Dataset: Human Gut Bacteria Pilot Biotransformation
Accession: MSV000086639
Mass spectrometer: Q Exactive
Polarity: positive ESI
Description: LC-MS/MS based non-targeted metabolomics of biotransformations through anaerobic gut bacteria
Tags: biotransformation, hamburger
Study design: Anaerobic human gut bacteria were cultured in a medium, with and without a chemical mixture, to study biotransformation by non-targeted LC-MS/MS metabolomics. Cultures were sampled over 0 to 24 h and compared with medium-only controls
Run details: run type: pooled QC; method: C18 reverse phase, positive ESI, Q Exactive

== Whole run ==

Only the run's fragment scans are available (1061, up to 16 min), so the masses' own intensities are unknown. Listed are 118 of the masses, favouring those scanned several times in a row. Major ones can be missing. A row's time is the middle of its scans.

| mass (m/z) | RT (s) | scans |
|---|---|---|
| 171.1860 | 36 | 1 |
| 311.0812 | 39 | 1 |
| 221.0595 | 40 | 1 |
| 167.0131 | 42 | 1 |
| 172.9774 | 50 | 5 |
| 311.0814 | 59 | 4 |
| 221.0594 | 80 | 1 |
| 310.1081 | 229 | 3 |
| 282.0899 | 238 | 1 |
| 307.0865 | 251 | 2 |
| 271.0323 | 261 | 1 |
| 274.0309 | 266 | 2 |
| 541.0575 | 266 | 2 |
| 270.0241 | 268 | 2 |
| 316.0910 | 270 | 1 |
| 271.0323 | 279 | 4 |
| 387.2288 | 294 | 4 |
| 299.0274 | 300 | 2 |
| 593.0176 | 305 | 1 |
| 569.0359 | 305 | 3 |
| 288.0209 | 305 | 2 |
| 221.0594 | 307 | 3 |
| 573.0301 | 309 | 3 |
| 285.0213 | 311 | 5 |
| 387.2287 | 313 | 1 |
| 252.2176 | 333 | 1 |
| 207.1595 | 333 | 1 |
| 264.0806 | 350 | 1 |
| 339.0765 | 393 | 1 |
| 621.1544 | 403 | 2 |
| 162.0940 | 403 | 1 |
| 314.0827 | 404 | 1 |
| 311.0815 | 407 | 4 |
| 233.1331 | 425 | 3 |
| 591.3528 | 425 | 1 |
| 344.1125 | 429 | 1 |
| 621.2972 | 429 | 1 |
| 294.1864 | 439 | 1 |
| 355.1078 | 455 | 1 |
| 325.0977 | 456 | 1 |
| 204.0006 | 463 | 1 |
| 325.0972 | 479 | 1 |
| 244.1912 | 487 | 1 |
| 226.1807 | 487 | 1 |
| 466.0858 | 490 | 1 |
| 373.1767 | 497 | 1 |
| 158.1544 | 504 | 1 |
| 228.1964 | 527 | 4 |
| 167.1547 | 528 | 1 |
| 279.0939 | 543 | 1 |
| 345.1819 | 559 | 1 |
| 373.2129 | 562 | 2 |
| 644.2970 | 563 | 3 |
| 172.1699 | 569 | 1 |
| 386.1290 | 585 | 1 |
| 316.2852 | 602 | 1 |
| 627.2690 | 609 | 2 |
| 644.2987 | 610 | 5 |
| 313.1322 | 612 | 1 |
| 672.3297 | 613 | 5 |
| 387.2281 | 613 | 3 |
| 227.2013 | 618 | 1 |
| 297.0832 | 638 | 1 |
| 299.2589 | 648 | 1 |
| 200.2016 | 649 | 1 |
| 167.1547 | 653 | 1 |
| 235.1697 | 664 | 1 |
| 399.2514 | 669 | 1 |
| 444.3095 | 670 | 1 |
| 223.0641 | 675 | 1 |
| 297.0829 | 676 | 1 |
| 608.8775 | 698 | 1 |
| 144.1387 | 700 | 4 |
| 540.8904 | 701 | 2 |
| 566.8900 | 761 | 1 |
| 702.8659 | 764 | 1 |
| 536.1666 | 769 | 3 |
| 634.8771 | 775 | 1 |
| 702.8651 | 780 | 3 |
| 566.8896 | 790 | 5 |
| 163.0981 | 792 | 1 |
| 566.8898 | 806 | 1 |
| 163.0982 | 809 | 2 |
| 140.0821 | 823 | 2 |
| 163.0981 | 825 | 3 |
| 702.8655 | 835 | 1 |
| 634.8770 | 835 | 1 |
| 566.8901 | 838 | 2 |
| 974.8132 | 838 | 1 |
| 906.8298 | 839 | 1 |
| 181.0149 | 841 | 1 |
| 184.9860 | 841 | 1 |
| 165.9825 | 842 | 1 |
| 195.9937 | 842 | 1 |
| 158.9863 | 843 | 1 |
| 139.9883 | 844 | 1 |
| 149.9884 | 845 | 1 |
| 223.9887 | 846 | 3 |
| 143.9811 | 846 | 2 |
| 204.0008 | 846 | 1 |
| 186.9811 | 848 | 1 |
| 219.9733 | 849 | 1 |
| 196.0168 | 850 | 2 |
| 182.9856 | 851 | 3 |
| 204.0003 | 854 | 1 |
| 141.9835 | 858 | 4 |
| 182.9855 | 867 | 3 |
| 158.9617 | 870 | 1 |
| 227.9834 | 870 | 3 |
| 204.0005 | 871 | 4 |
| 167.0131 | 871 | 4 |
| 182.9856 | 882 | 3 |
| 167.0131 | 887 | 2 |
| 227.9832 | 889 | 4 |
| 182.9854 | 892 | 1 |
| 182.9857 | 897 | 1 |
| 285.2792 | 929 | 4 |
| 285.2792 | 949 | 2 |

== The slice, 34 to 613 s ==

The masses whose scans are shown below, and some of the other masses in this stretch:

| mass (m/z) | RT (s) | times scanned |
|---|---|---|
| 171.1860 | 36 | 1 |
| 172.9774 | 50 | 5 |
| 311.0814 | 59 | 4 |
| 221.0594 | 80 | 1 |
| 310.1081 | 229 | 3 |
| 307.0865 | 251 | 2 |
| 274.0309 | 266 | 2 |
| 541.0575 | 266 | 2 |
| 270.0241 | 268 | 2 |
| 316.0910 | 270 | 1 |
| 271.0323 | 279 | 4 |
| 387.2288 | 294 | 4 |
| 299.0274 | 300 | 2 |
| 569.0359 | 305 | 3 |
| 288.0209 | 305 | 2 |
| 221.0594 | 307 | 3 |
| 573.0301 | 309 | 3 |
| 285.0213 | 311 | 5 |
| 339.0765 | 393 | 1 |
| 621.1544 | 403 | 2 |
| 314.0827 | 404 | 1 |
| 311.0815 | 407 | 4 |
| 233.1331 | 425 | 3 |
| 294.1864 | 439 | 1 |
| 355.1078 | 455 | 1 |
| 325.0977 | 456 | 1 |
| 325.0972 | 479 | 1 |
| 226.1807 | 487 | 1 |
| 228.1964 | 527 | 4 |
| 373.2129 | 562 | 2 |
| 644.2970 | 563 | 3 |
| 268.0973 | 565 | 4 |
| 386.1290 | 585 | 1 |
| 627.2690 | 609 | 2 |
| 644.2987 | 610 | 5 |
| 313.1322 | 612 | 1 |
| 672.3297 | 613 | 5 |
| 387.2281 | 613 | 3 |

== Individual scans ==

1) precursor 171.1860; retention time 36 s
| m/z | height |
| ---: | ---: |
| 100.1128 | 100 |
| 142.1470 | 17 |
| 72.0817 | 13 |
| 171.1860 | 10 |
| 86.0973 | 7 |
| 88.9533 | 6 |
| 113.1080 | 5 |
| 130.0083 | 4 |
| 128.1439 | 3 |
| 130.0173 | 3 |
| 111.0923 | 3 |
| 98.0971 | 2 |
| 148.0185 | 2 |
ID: Ion formula C10H23N2+; adduct and structure open. Confidence 1.00.
Peak formulas, by exact mass:
171.1860: C10H23N2+ (precursor)
113.1080: C6H13N2+ (C4H10 lost)
100.1128: C6H14N+ (C4H9N lost)
86.0973: C5H12N+ (C5H11N lost)
72.0817: C4H10N+ (C6H13N lost)

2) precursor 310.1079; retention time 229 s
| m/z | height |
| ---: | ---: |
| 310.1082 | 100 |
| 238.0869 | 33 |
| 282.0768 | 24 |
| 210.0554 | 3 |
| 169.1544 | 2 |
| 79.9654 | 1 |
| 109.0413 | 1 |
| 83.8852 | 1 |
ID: Ion formula C18H16NO4+; adduct and structure open. Confidence 0.98.
Possible structures for C18H15NO4 [M+H]+ (probability):
0.08 ethyl 4-(1,3-dioxo-4H-isoquinolin-2-yl)benzoate, CCOC(=O)c1ccc(N2C(=O)Cc3ccccc3C2=O)cc1
0.03 ethyl 2-(4-hydroxyphenyl)-4-oxoquinoline-1-carboxylate, CCOC(=O)n1c(-c2ccc(O)cc2)cc(=O)c2ccccc21
0.03 ethyl N-(2-oxo-3-phenylchromen-7-yl)carbamate, CCOC(=O)Nc1ccc2cc(-c3ccccc3)c(=O)oc2c1
0.86 not listed
Peak formulas, by exact mass:
310.1082: C18H16NO4+ (precursor)
282.0768: C16H12NO4+ (C2H4 lost)
238.0869: C15H12NO2+ (C3H4O2 lost)
210.0554: C13H8NO2+

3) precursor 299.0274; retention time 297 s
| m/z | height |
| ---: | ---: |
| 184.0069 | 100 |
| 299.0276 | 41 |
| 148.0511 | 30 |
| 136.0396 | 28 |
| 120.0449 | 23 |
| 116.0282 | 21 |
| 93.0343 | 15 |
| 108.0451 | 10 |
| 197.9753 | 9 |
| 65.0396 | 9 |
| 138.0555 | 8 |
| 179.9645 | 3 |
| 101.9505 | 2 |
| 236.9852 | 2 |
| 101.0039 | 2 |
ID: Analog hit: sulfamethizole | Cc1nnc(NS(=O)(=O)c2ccc(N)cc2)s1 | [M+H]+ | delta +27.9949 | +CO. That gives C10H10N4O3S2 ([M+H]+). The formula is firmer than the structure.
Peak formulas, by exact mass:
299.0276: C10H11N4O3S2+ (precursor)
184.0069: C7H6NO3S+
148.0511: C7H6N3O+
138.0555: C7H8NO2+
136.0396: C7H6NO2+
120.0449: C7H6NO+
116.0282: C3H6N3S+
108.0451: C6H6NO+
93.0343: C6H5O+
65.0396: C5H5+

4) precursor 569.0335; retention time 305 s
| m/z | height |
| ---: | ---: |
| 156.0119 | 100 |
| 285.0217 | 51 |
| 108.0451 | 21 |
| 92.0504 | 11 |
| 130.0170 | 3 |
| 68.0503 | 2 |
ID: Ion formula C20H19Cl2N8O4S2+; adduct and structure open. Confidence 1.00. Class: Benzene and substituted derivatives.
Peak formulas, by exact mass:
108.0451: C6H6NO+
92.0504: C6H6N+

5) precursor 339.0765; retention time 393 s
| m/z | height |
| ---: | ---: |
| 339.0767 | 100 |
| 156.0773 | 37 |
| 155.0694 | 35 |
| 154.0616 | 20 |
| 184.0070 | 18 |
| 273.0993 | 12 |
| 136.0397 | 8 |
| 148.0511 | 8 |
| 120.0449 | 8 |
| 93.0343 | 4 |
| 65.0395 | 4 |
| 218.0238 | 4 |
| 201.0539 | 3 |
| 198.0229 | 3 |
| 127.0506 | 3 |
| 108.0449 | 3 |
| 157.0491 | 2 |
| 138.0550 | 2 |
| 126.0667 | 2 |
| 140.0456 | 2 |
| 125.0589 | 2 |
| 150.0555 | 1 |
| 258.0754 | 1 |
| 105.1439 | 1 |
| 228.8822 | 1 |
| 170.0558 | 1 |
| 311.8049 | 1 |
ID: C13H15N4O5S+; most likely C13H14N4O5S as [M+H]+. No structure assigned. Confidence 1.00. Class: Benzene and substituted derivatives.
Possible structures for C13H14N4O5S [M+H]+ (probability):
0.49 COc1cc(NS(=O)(=O)c2ccc(NC=O)cc2)nc(OC)n1
0.06 COc1cc(OC)nc(NS(=O)(=O)c2ccc(NC=O)cc2)n1 (in silico)
0.45 not listed
Peak formulas, by exact mass:
339.0767: C13H15N4O5S+ (precursor)
273.0993: C13H13N4O3+ (H2O2S lost)
218.0238: C6H8N3O4S+
198.0229: C8H8NO3S+
184.0070: C7H6NO3S+
156.0773: C6H10N3O2+
155.0694: C6H9N3O2+•
154.0616: C6H8N3O2+
148.0511: C7H6N3O+
140.0456: C5H6N3O2+
138.0550: C7H8NO2+
136.0397: C7H6NO2+
127.0506: C5H7N2O2+
126.0667: C5H8N3O+
120.0449: C7H6NO+
108.0449: C6H6NO+
93.0343: C6H5O+
65.0395: C5H5+

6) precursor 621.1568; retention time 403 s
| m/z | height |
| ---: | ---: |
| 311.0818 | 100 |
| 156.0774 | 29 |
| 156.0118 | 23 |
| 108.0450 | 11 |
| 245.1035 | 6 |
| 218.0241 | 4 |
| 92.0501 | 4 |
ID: Ion formula C24H29N8O8S2+; adduct and structure open. Confidence 0.98. Class: Benzene and substituted derivatives.
Peak formulas, by exact mass:
156.0774: C6H10N3O2+
156.0118: C6H6NO2S+
108.0450: C6H6NO+

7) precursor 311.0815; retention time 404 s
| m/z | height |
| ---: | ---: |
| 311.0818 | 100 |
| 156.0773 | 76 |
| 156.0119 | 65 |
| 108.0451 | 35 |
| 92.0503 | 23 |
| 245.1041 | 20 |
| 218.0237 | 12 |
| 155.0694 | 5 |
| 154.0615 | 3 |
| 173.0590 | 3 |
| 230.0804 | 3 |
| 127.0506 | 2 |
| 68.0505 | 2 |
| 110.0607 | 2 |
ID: [M+H]+ of Sulfadimethoxine (C12H14N4O4S); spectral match. COc1cc(NS(=O)(=O)c2ccc(N)cc2)nc(OC)n1 Could also be Sulfadoxine (COc1ncnc(NS(=O)(=O)c2ccc(N)cc2)c1OC). (Benzenoids / Benzene and substituted derivatives).
Peak formulas, by exact mass:
311.0818: C12H15N4O4S+ (precursor)
245.1041: C12H13N4O2+ (H2O2S lost)
218.0237: C6H8N3O4S+ (C6H7N lost)
156.0773: C6H10N3O2+
156.0119: C6H6NO2S+
154.0615: C6H8N3O2+
127.0506: C5H7N2O2+
110.0607: C6H8NO+
108.0451: C6H6NO+
92.0503: C6H6N+

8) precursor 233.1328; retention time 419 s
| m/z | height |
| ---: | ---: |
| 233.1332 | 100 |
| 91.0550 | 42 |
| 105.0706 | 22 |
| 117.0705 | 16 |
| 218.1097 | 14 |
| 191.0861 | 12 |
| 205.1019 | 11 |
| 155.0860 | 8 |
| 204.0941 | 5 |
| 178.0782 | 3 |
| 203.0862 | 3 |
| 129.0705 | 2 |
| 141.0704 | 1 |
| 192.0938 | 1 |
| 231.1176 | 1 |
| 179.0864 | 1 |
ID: Ion formula C18H17+; adduct and structure open. Confidence 1.00.
Peak formulas, by exact mass:
233.1332: C18H17+ (precursor)
218.1097: C17H14+•
205.1019: C16H13+ (C2H4 lost)
204.0941: C16H12+•
203.0862: C16H11+ (C2H6 lost)
191.0861: C15H11+ (C3H6 lost)
155.0860: C12H11+ (C6H6 lost)
129.0705: C10H9+
117.0705: C9H9+
105.0706: C8H9+
91.0550: C7H7+

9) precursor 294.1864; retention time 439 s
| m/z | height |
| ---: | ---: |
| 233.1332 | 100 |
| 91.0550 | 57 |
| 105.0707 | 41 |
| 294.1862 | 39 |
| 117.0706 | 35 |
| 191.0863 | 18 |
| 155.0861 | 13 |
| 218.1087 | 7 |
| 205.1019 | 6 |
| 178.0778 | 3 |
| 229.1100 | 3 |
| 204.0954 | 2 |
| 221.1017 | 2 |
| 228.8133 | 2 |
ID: Ion formula C20H24NO+; adduct and structure open. Confidence 1.00. Class: Dibenzocycloheptenes.
Peak formulas, by exact mass:
294.1862: C20H24NO+ (precursor)
233.1332: C18H17+ (C2H7NO lost)
205.1019: C16H13+ (C4H11NO lost)
191.0863: C15H11+
155.0861: C12H11+
117.0706: C9H9+
105.0707: C8H9+
91.0550: C7H7+

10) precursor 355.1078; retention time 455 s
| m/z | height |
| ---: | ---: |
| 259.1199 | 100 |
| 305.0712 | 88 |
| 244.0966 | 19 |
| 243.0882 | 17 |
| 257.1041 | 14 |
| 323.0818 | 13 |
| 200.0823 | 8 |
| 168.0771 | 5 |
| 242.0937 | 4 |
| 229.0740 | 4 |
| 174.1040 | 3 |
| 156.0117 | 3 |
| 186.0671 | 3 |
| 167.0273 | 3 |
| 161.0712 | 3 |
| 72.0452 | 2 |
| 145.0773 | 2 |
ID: C14H19N4O5S+; most likely C14H18N4O5S as [M+H]+. No structure assigned. Confidence 0.96.
Peak formulas, by exact mass:
323.0818: C13H15N4O4S+ (CH4O lost)
305.0712: C13H13N4O3S+
259.1199: C13H15N4O2+ (CH4O3S lost)
257.1041: C13H13N4O2+
244.0966: C12H12N4O2+•
243.0882: C12H11N4O2+
242.0937: C13H12N3O2+
200.0823: C11H10N3O+
168.0771: C7H10N3O2+

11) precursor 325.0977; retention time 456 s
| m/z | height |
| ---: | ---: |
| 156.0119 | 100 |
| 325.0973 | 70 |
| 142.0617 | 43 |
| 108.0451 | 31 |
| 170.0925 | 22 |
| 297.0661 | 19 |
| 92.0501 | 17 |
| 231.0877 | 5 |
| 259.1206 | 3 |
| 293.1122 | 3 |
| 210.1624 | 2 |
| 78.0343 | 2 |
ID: C13H17N4O4S+; most likely C13H16N4O4S as [M+H]+. No structure assigned. Confidence 1.00. Class: Benzene and substituted derivatives.
Possible structures for C13H16N4O4S [M+H]+ (probability):
0.09 CCOc1nc(NS(=O)(=O)c2ccc(N)cc2)cc(OC)n1 (in silico)
0.05 CCOc1cc(NS(=O)(=O)c2ccc(N)cc2)nc(OC)n1 (in silico)
0.03 CCOc1cc(OC)nc(NS(=O)(=O)c2ccc(N)cc2)n1 (in silico)
0.83 not listed
Peak formulas, by exact mass:
325.0973: C13H17N4O4S+ (precursor)
297.0661: C11H13N4O4S+ (C2H4 lost)
170.0925: C7H12N3O2+
156.0119: C6H6NO2S+
142.0617: C5H8N3O2+
108.0451: C6H6NO+
92.0501: C6H6N+

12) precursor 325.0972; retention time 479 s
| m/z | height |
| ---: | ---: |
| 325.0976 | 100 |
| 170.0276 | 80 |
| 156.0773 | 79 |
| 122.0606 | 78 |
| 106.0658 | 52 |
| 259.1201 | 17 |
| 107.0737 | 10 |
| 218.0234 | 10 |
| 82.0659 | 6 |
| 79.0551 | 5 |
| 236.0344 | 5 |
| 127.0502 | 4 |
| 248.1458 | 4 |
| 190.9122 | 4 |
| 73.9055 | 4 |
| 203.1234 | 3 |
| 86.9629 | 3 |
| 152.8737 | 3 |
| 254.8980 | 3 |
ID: C13H17N4O4S+; most likely C13H16N4O4S as [M+H]+. No structure assigned. Confidence 1.00. Class: Benzene and substituted derivatives.
Possible structures for C13H16N4O4S [M+H]+ (probability):
0.15 CNc1ccc(S(=O)(=O)Nc2cc(OC)nc(OC)n2)cc1 (in silico)
0.85 not listed
Peak formulas, by exact mass:
325.0976: C13H17N4O4S+ (precursor)
259.1201: C13H15N4O2+ (H2O2S lost)
218.0234: C6H8N3O4S+
170.0276: C7H8NO2S+
156.0773: C6H10N3O2+
127.0502: C5H7N2O2+
122.0606: C7H8NO+
107.0737: C7H9N+•
106.0658: C7H8N+
82.0659: C5H8N+
79.0551: C6H7+

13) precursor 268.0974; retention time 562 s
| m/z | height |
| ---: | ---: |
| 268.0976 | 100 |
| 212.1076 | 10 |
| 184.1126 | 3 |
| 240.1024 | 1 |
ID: Ion formula C16H14NO3+; adduct and structure open. Confidence 1.00. Class: Coumarins and derivatives.
Peak formulas, by exact mass:
268.0976: C16H14NO3+ (precursor)
240.1024: C15H14NO2+ (CO lost)
212.1076: C14H14NO+ (C2O2 lost)
184.1126: C13H14N+ (C3O3 lost)

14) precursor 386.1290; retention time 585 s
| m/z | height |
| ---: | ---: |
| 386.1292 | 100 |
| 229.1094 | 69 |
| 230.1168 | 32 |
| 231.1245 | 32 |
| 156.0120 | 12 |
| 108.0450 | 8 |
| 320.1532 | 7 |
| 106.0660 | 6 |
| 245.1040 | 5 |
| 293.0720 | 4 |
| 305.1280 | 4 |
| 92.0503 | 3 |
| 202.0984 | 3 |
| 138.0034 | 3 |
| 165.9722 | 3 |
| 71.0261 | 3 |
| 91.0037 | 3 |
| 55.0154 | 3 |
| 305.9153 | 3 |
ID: C18H20N5O3S+; most likely C18H19N5O3S as [M+H]+. No structure assigned. Confidence 0.98. Class: Benzene and substituted derivatives.
Possible structures for C18H19N5O3S [M+H]+ (probability):
0.11 Nc1ccc(S(=O)(=O)Nc2nc3ccccc3nc2N2CCOCC2)cc1
0.89 not listed
Peak formulas, by exact mass:
386.1292: C18H20N5O3S+ (precursor)
320.1532: C18H18N5O+ (H2O2S lost)
293.0720: C12H13N4O3S+ (C6H7N lost)
245.1040: C12H13N4O2+
231.1245: C12H15N4O+
230.1168: C12H14N4O+•
229.1094: C12H13N4O+
202.0984: C11H12N3O+
156.0120: C6H6NO2S+
108.0450: C6H6NO+
106.0660: C7H8N+
92.0503: C6H6N+

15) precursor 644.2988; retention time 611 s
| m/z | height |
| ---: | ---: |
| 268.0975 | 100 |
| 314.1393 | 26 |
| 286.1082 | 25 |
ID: Ion formula C36H42N3O8+; adduct and structure open. Another ion of the same compound would help confirm this. Confidence 0.94.
Peak formulas, by exact mass:
286.1082: C16H16NO4+
268.0975: C16H14NO3+

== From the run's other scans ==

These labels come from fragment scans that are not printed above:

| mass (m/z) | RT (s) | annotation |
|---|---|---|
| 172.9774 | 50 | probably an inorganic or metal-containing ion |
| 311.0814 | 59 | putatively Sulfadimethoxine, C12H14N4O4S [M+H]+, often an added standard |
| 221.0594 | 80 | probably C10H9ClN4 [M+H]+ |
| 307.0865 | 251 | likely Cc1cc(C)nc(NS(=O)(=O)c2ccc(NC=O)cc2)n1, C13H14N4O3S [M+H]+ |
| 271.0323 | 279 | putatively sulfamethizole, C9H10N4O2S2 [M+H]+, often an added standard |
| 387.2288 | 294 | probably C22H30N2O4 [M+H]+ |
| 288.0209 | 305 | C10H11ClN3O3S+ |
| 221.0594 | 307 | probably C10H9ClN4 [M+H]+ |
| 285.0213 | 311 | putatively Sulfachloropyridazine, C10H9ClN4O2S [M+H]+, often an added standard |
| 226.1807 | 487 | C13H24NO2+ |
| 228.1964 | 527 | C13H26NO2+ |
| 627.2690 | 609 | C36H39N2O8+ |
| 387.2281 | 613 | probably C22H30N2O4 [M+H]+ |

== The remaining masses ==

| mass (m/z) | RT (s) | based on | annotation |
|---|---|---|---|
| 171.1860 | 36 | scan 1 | C10H23N2+ |
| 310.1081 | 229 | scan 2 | C18H16NO4+ |
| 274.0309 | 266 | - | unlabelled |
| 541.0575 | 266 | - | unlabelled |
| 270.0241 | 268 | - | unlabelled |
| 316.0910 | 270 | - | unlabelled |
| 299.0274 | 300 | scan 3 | probably C10H10N4O3S2 [M+H]+ |
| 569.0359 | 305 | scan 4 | C20H19Cl2N8O4S2+ |
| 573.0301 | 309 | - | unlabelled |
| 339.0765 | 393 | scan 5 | probably C13H14N4O5S [M+H]+ |
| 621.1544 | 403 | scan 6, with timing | probably [2M+H]+ of the molecule that gives 311.0815 (putatively Sulfadimethoxine or an isomer), often an added standard |
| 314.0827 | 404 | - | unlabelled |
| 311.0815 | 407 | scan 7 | putatively Sulfadimethoxine or an isomer, C12H14N4O4S [M+H]+, often an added standard |
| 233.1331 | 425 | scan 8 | C18H17+ |
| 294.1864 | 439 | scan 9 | C20H24NO+ |
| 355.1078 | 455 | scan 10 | probably C14H18N4O5S [M+H]+ |
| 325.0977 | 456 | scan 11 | probably C13H16N4O4S [M+H]+ |
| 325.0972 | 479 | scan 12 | probably C13H16N4O4S [M+H]+ |
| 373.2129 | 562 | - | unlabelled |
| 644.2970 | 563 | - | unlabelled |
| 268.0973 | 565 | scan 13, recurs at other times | C16H14NO3+ (perhaps background, or a peak's tail) |
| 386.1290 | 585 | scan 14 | probably C18H19N5O3S [M+H]+ |
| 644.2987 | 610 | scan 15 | probably C36H42N3O8+ |
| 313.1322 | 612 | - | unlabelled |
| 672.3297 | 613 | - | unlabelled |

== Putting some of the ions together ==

- At 407 s, 2 masses probably come from one molecule, putatively Sulfadimethoxine or an isomer (C12H14N4O4S), often an added standard: 311.0815 [M+H]+ and 621.1544 [2M+H]+.